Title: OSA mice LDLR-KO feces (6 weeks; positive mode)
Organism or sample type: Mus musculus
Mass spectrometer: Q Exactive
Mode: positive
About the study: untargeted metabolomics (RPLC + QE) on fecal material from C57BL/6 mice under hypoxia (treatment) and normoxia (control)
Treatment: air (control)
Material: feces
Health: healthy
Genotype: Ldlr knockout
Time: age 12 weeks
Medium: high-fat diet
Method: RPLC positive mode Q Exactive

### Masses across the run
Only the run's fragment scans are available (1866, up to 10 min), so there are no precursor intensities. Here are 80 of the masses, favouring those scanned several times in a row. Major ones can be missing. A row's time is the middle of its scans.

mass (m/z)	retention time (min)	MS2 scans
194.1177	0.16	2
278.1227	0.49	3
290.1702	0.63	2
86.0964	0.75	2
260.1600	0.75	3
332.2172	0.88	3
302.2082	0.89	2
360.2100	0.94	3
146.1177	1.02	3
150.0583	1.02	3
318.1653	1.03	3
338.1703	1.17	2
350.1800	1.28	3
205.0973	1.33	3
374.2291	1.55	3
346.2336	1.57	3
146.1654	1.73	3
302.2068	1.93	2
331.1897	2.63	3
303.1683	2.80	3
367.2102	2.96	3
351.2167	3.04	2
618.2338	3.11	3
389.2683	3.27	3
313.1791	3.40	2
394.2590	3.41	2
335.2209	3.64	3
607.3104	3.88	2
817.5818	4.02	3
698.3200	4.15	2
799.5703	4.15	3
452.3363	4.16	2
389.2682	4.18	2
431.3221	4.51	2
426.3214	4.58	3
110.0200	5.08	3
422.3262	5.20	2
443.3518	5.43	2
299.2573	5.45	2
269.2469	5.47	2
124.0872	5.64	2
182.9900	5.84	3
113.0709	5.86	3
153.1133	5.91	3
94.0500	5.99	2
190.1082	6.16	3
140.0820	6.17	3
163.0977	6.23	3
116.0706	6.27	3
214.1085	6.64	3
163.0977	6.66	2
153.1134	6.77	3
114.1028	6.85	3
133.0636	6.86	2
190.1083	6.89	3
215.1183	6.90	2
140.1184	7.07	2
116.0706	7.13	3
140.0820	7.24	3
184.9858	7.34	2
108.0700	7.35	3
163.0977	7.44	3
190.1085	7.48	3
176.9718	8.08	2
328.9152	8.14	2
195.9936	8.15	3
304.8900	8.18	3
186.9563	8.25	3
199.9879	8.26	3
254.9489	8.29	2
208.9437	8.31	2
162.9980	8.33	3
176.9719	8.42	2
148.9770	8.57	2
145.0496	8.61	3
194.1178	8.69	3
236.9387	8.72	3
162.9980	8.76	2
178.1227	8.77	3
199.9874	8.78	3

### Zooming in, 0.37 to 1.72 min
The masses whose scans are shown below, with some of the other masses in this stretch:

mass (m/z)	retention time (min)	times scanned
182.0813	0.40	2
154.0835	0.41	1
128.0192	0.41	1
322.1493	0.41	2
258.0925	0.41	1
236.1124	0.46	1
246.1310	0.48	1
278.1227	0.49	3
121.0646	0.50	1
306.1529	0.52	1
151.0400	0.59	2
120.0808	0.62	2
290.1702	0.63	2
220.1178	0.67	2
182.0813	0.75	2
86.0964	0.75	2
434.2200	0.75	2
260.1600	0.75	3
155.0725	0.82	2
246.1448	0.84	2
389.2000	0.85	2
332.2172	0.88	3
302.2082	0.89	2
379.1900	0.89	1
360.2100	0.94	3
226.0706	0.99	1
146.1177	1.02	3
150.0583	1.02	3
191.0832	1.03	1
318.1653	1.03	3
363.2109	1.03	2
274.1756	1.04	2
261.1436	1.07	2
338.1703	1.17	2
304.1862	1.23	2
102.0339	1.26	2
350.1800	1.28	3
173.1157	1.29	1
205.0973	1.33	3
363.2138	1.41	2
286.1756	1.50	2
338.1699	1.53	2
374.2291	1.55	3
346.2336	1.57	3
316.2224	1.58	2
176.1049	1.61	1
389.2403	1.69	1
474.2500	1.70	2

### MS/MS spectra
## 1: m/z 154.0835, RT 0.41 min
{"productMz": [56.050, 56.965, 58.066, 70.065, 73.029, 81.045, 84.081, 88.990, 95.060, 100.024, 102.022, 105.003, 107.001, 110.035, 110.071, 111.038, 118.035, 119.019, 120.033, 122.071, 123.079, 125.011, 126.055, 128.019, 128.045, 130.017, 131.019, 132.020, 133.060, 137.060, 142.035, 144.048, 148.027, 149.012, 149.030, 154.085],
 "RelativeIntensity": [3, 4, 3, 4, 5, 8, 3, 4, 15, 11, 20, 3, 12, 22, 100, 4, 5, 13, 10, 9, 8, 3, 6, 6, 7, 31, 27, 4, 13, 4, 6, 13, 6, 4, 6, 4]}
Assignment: Low-mass fragments fit 95.060 C5H7N2+, 81.045 C4H5N2+. No confident formula. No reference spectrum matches.

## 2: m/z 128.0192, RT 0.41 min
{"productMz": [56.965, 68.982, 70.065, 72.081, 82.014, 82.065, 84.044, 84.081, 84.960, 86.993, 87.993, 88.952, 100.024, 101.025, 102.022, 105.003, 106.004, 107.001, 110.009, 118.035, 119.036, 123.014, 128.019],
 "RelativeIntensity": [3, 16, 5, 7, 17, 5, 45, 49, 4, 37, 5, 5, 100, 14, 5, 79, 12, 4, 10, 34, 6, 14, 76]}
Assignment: Probably not a sample metabolite as such: magnesium adduct ion, MgC3H6NO3+.

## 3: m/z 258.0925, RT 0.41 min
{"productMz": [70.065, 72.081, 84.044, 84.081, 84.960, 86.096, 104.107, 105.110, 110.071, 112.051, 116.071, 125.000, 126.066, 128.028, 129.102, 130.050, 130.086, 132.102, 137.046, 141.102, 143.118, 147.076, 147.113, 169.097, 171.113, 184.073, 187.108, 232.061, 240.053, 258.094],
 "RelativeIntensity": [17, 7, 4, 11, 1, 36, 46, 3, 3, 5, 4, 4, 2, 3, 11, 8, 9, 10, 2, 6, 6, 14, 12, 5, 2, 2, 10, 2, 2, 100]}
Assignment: Ion formula probably C9H17NNaO6+. Another ion of the same compound would help confirm this.
Peak formulas, by exact mass:
m/z 70.065 C4H8N+
m/z 72.081 C4H10N+
m/z 84.044 C4H6NO+
m/z 84.081 C5H10N+
m/z 86.096 C5H12N+
m/z 104.107 C5H14NO+
m/z 116.071 C5H10NO2+
m/z 130.050 C5H8NO3+
m/z 130.086 C6H12NO2+
m/z 132.102 C6H14NO2+
m/z 137.046 C4H9O5+
m/z 258.094 C9H17NNaO6+ precursor

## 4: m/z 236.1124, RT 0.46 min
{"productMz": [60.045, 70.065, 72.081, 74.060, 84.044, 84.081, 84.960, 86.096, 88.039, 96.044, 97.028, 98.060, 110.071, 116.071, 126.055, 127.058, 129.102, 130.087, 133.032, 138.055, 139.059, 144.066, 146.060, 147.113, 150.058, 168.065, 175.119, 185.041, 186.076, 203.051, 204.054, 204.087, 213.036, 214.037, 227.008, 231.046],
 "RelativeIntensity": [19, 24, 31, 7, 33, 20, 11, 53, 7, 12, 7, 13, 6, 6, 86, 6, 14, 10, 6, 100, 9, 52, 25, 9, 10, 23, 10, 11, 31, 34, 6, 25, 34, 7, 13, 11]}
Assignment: Tentatively Methyl 2-acetamido-2-deoxy-glucopyranoside, COC1OC(CO)C(O)C(O)C1NC(C)=O or a related isomer (C9H17NO6, [M+H]+). Likely class: Organooxygen compounds.
Peak formulas, by exact mass:
m/z 60.045 C2H6NO+
m/z 70.065 C4H8N+
m/z 72.081 C4H10N+
m/z 74.060 C3H8NO+
m/z 84.044 C4H6NO+
m/z 84.081 C5H10N+
m/z 86.096 C5H12N+
m/z 88.039 C3H6NO2+
m/z 96.044 C5H6NO+
m/z 97.028 C5H5O2+
m/z 98.060 C5H8NO+
m/z 116.071 C5H10NO2+
m/z 126.055 C6H8NO2+
m/z 130.087 C6H12NO2+
m/z 138.055 C7H8NO2+
m/z 144.066 C6H10NO3+
m/z 146.060 C9H8NO+
m/z 168.065 C8H10NO3+
m/z 186.076 C8H12NO4+
m/z 204.087 C8H14NO5+
Possible structures for C9H17NO6 [M+H]+ (probability):
Methyl 2-acetamido-2-deoxy-glucopyranoside, COC1OC(CO)C(O)C(O)C1NC(C)=O (0.20)
COC1C(O)C(CO)OC(O)C1NC(C)=O (0.03)
not listed (0.77)

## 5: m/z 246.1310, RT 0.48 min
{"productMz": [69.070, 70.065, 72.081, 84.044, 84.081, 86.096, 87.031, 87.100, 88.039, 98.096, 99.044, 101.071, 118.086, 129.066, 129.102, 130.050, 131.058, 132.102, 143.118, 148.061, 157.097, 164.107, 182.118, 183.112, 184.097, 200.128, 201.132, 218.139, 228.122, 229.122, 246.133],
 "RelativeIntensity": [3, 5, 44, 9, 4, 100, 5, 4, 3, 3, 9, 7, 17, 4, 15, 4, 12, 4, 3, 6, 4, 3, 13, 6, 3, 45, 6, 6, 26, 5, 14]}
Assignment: Likely formula C11H19NO5 ([M+H]+, ion C11H20NO5+). Likely class: Carboxylic acids and derivatives.
Peak formulas, by exact mass:
m/z 70.065 C4H8N+
m/z 72.081 C4H10N+
m/z 84.044 C4H6NO+
m/z 84.081 C5H10N+
m/z 86.096 C5H12N+
m/z 99.044 C5H7O2+
m/z 118.086 C5H12NO2+
m/z 132.102 C6H14NO2+
m/z 148.061 C5H10NO4+
m/z 182.118 C10H16NO2+
m/z 200.128 C10H18NO3+
m/z 218.139 C10H20NO4+
m/z 228.122 C11H18NO4+
m/z 246.133 C11H20NO5+ precursor

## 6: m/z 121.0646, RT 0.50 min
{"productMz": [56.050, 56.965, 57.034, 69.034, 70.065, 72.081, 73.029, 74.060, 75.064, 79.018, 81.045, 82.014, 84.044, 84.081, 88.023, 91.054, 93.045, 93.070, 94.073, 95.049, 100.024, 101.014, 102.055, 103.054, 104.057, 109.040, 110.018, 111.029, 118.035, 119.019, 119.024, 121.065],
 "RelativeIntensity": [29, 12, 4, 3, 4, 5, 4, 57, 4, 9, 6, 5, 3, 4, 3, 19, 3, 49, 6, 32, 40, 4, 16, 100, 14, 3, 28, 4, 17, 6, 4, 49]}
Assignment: Ion formula probably C8H9O+. This scan alone may not settle the call.

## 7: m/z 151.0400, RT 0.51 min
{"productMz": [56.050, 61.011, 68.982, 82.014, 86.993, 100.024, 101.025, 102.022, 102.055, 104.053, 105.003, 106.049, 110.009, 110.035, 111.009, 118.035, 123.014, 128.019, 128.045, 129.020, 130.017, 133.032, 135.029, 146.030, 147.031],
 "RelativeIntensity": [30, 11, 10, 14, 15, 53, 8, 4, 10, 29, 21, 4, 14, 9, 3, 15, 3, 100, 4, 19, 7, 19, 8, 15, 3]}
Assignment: Ion formula probably C8H7O3+. This scan alone may not settle the call. Some main peaks are unassigned, so the spectrum may be mixed.

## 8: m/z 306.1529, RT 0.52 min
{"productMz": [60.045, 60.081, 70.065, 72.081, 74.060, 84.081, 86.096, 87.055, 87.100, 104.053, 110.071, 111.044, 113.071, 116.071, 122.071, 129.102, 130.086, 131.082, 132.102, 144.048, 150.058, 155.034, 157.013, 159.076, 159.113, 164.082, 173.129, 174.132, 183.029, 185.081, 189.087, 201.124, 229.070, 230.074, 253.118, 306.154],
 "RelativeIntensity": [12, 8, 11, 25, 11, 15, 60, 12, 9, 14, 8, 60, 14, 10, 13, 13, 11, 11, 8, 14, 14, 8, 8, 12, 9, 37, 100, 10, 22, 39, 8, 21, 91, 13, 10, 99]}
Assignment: Ion formula probably C13H24NO7+. This scan alone may not settle the call.
Peak formulas, by exact mass:
m/z 60.045 C2H6NO+
m/z 60.081 C3H10N+
m/z 70.065 C4H8N+
m/z 72.081 C4H10N+
m/z 74.060 C3H8NO+
m/z 84.081 C5H10N+
m/z 86.096 C5H12N+
m/z 111.044 C6H7O2+
m/z 116.071 C5H10NO2+
m/z 130.086 C6H12NO2+
m/z 132.102 C6H14NO2+
m/z 155.034 C7H7O4+
m/z 157.013 C6H5O5+
m/z 185.081 C9H13O4+
m/z 229.070 C10H13O6+
m/z 306.154 C13H24NO7+ precursor

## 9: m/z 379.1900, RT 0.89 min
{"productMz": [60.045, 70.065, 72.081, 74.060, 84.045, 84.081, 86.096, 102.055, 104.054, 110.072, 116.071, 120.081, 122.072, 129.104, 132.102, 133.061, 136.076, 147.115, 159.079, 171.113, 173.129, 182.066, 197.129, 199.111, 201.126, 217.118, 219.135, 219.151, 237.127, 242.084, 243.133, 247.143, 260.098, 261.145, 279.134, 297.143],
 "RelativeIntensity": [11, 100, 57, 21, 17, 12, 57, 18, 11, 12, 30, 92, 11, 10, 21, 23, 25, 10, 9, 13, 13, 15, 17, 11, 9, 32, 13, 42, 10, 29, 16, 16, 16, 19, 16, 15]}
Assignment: Low-mass fragments fit 120.081 C8H10N+, 116.071 C5H10NO2+, 102.055 C4H8NO2+, 86.096 C5H12N+, 84.081 C5H10N+, 84.045 C4H6NO+, 74.060 C3H8NO+, 72.081 C4H10N+, 70.065 C4H8N+, 60.045 C2H6NO+. Formula candidates: C16H31N2O6S+ 0.13. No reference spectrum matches.

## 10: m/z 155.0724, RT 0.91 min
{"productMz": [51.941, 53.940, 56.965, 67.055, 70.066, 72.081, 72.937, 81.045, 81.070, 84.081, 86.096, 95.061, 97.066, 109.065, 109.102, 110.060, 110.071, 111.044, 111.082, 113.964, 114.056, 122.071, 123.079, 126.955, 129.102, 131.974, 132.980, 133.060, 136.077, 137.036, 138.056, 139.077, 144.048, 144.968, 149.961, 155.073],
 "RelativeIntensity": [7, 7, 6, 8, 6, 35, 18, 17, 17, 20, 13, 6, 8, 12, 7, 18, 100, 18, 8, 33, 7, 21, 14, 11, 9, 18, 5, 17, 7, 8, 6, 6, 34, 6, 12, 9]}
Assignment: Low-mass fragments fit 111.082 C7H11O+, 97.066 C6H9O+, 67.055 C5H7+. No confident formula. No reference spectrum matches.

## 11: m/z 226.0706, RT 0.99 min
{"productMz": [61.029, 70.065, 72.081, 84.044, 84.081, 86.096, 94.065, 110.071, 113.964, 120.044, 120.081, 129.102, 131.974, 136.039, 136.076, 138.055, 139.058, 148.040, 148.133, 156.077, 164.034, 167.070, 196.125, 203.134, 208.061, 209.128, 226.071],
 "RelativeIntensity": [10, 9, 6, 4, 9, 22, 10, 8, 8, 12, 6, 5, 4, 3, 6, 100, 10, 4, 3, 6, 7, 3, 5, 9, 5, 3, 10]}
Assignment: Likely formula C10H11NO5 ([M+H]+, ion C10H12NO5+). Likely class: Benzene and substituted derivatives.
Peak formulas, by exact mass:
m/z 61.029 C2H5O2+
m/z 70.065 C4H8N+
m/z 94.065 C6H8N+
m/z 120.044 C7H6NO+
m/z 120.081 C8H10N+
m/z 136.076 C8H10NO+
m/z 138.055 C7H8NO2+
m/z 164.034 C8H6NO3+
m/z 208.061 C10H10NO4+
m/z 226.071 C10H12NO5+ precursor
Possible structures for C10H11NO5 [M+H]+ (probability):
O=C(O)c1ccc(NC(=O)C(O)CO)cc1 (in silico) (0.12)
2,3-dihydroxypropanoyl 4-aminobenzoate, Nc1ccc(C(=O)OC(=O)C(O)CO)cc1 (0.04)
not listed (0.84)

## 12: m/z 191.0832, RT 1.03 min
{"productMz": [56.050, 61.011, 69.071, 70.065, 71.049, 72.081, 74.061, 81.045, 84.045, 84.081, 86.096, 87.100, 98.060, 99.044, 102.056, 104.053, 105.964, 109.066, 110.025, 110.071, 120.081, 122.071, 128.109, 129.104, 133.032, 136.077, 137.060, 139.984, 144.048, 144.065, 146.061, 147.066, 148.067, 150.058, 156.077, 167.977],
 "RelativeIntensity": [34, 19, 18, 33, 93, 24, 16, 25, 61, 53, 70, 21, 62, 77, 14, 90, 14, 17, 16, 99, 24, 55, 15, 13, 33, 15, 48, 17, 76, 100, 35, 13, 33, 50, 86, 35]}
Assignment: Ion formula probably C7H15N2O2S+. This spectrum alone may not be enough to confirm it.
Peak formulas, by exact mass:
m/z 56.050 C3H6N+
m/z 61.011 C2H5S+
m/z 69.071 C5H9+
m/z 70.065 C4H8N+
m/z 71.049 C4H7O+
m/z 72.081 C4H10N+
m/z 74.061 C3H8NO+
m/z 81.045 C4H5N2+
m/z 84.045 C4H6NO+
m/z 84.081 C5H10N+
m/z 86.096 C5H12N+
m/z 98.060 C5H8NO+
m/z 99.044 C5H7O2+
m/z 102.056 C4H8NO2+
m/z 104.053 C4H10NS+
m/z 109.066 C7H9O+
m/z 133.032 C5H9O2S+
m/z 144.048 C6H10NOS+
m/z 150.058 C5H12NO2S+

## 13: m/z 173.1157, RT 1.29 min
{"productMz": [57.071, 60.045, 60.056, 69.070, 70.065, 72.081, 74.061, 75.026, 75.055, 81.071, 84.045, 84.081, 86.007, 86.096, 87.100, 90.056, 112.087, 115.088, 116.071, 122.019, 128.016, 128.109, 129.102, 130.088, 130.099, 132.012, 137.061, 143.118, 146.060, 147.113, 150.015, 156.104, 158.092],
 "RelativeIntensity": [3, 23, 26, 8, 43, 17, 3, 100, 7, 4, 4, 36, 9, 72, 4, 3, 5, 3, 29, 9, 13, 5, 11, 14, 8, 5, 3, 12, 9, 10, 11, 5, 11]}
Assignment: Low-mass fragments fit 116.071 C5H10NO2+, 69.070 C5H9+. No confident formula. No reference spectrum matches.

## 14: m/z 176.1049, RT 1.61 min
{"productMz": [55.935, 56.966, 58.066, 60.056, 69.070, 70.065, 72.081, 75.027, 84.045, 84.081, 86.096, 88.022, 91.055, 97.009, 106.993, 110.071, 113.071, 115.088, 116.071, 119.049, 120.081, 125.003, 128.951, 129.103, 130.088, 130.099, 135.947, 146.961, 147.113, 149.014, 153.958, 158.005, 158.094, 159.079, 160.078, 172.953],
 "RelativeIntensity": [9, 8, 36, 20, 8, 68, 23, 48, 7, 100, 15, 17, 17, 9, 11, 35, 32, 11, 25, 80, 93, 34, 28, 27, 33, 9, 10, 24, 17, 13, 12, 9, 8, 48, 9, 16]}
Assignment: The ion is C9H15NNaO+. Another ion of the same compound would help confirm this.
Peak formulas, by exact mass:
m/z 58.066 C3H8N+
m/z 69.070 C5H9+
m/z 70.065 C4H8N+
m/z 72.081 C4H10N+
m/z 84.045 C4H6NO+
m/z 84.081 C5H10N+
m/z 86.096 C5H12N+
m/z 91.055 C7H7+
m/z 120.081 C8H10N+
m/z 158.094 C9H13NNa+
m/z 159.079 C9H12NaO+

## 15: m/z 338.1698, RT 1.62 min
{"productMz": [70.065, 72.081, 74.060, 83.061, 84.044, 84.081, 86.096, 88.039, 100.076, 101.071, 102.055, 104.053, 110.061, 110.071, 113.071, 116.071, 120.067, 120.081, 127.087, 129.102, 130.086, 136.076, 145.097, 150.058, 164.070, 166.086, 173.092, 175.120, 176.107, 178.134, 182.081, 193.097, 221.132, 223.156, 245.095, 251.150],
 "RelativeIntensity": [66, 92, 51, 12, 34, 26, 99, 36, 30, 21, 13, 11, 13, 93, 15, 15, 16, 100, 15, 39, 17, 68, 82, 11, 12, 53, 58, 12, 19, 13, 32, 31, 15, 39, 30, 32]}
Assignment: Likely formula C16H23N3O5 ([M+H]+, ion C16H24N3O5+).
Peak formulas, by exact mass:
m/z 70.065 C4H8N+
m/z 72.081 C4H10N+
m/z 74.060 C3H8NO+
m/z 83.061 C4H7N2+
m/z 84.044 C4H6NO+
m/z 84.081 C5H10N+
m/z 86.096 C5H12N+
m/z 88.039 C3H6NO2+
m/z 100.076 C5H10NO+
m/z 101.071 C4H9N2O+
m/z 102.055 C4H8NO2+
m/z 110.061 C6H8NO+
m/z 110.071 C5H8N3+
m/z 113.071 C5H9N2O+
m/z 116.071 C5H10NO2+
m/z 120.081 C8H10N+
m/z 127.087 C6H11N2O+
m/z 129.102 C6H13N2O+
m/z 130.086 C6H12NO2+
m/z 136.076 C8H10NO+
m/z 145.097 C6H13N2O2+
m/z 164.070 C9H10NO2+
m/z 166.086 C9H12NO2+
m/z 173.092 C7H13N2O3+
m/z 176.107 C11H14NO+
m/z 178.134 C10H16N3+
m/z 182.081 C9H12NO3+
m/z 193.097 C10H13N2O2+

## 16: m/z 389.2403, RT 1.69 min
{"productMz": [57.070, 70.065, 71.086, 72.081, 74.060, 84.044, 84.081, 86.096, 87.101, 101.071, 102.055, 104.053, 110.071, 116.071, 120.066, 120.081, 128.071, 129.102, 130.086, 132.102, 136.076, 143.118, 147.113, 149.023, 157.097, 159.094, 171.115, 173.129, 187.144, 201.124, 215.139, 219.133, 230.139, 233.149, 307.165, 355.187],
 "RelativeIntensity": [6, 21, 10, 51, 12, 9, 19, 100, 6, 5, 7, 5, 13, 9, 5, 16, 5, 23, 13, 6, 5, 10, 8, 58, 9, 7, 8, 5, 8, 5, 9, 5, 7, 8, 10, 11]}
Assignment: Likely formula C17H32N4O6 ([M+H]+, ion C17H33N4O6+).
Peak formulas, by exact mass:
m/z 57.070 C4H9+
m/z 70.065 C4H8N+
m/z 71.086 C5H11+
m/z 72.081 C4H10N+
m/z 74.060 C3H8NO+
m/z 84.044 C4H6NO+
m/z 84.081 C5H10N+
m/z 86.096 C5H12N+
m/z 101.071 C4H9N2O+
m/z 102.055 C4H8NO2+
m/z 110.071 C5H8N3+
m/z 116.071 C5H10NO2+
m/z 120.066 C4H10NO3+
m/z 120.081 C8H10N+
m/z 128.071 C6H10NO2+
m/z 129.102 C6H13N2O+
m/z 130.086 C6H12NO2+
m/z 132.102 C6H14NO2+
m/z 136.076 C8H10NO+
m/z 143.118 C7H15N2O+
m/z 147.113 C6H15N2O2+
m/z 149.023 C8H5O3+
m/z 157.097 C7H13N2O2+
m/z 173.129 C8H17N2O2+
m/z 187.144 C9H19N2O2+
m/z 201.124 C9H17N2O3+
m/z 215.139 C10H19N2O3+
m/z 219.133 C9H19N2O4+
m/z 230.139 C11H20NO4+
m/z 233.149 C10H21N2O4+
m/z 307.165 C16H23N2O4+

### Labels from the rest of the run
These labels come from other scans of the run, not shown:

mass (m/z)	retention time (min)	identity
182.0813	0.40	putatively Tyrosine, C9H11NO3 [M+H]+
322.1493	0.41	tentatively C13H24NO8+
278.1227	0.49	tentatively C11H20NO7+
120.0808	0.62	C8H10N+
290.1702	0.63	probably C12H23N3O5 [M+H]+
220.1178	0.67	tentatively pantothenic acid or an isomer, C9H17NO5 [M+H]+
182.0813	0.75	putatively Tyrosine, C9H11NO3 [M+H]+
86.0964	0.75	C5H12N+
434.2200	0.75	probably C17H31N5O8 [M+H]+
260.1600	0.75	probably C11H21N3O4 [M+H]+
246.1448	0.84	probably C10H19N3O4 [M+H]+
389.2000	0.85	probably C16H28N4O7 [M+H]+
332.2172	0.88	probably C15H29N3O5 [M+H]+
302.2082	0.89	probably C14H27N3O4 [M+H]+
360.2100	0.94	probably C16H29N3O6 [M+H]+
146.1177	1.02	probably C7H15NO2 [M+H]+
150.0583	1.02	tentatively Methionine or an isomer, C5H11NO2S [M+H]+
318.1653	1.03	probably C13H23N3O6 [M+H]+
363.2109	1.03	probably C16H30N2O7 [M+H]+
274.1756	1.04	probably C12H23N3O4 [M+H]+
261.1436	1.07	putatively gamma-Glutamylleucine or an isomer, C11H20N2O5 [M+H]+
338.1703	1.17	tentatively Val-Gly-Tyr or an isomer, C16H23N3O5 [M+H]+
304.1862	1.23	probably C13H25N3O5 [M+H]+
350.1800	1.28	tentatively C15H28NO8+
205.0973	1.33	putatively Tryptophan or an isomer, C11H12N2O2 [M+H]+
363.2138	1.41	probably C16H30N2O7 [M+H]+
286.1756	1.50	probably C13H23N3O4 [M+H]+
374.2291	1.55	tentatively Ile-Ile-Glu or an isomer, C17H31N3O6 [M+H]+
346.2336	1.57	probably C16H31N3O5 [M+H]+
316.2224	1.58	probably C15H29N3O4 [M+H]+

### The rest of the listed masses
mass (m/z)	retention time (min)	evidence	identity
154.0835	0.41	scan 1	no label
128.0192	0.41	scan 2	probably a magnesium adduct ion
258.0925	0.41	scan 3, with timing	probably [M+Na]+ of the molecule that gives 236.1124 (tentatively Methyl 2-acetamido-2-deoxy-glucopyranoside or an isomer)
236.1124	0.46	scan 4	tentatively Methyl 2-acetamido-2-deoxy-glucopyranoside or an isomer, C9H17NO6 [M+H]+
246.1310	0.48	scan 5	probably C11H19NO5 [M+H]+
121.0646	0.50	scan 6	tentatively C8H9O+
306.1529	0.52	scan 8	tentatively C13H24NO7+
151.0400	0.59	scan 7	tentatively C8H7O3+ (the spectrum may be mixed)
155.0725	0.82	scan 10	no label
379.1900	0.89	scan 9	no label
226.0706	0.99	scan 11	probably C10H11NO5 [M+H]+
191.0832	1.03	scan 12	tentatively C7H15N2O2S+
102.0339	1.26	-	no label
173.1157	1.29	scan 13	no label
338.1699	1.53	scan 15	probably C16H23N3O5 [M+H]+
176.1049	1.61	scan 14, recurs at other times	probably C9H15NNaO+ (perhaps background, or a peak's tail)
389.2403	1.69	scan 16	probably C17H32N4O6 [M+H]+
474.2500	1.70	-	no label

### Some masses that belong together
- At 0.46 min, 2 masses probably come from one molecule, tentatively Methyl 2-acetamido-2-deoxy-glucopyranoside or an isomer (C9H17NO6): 236.1124 [M+H]+ and 258.0925 [M+Na]+.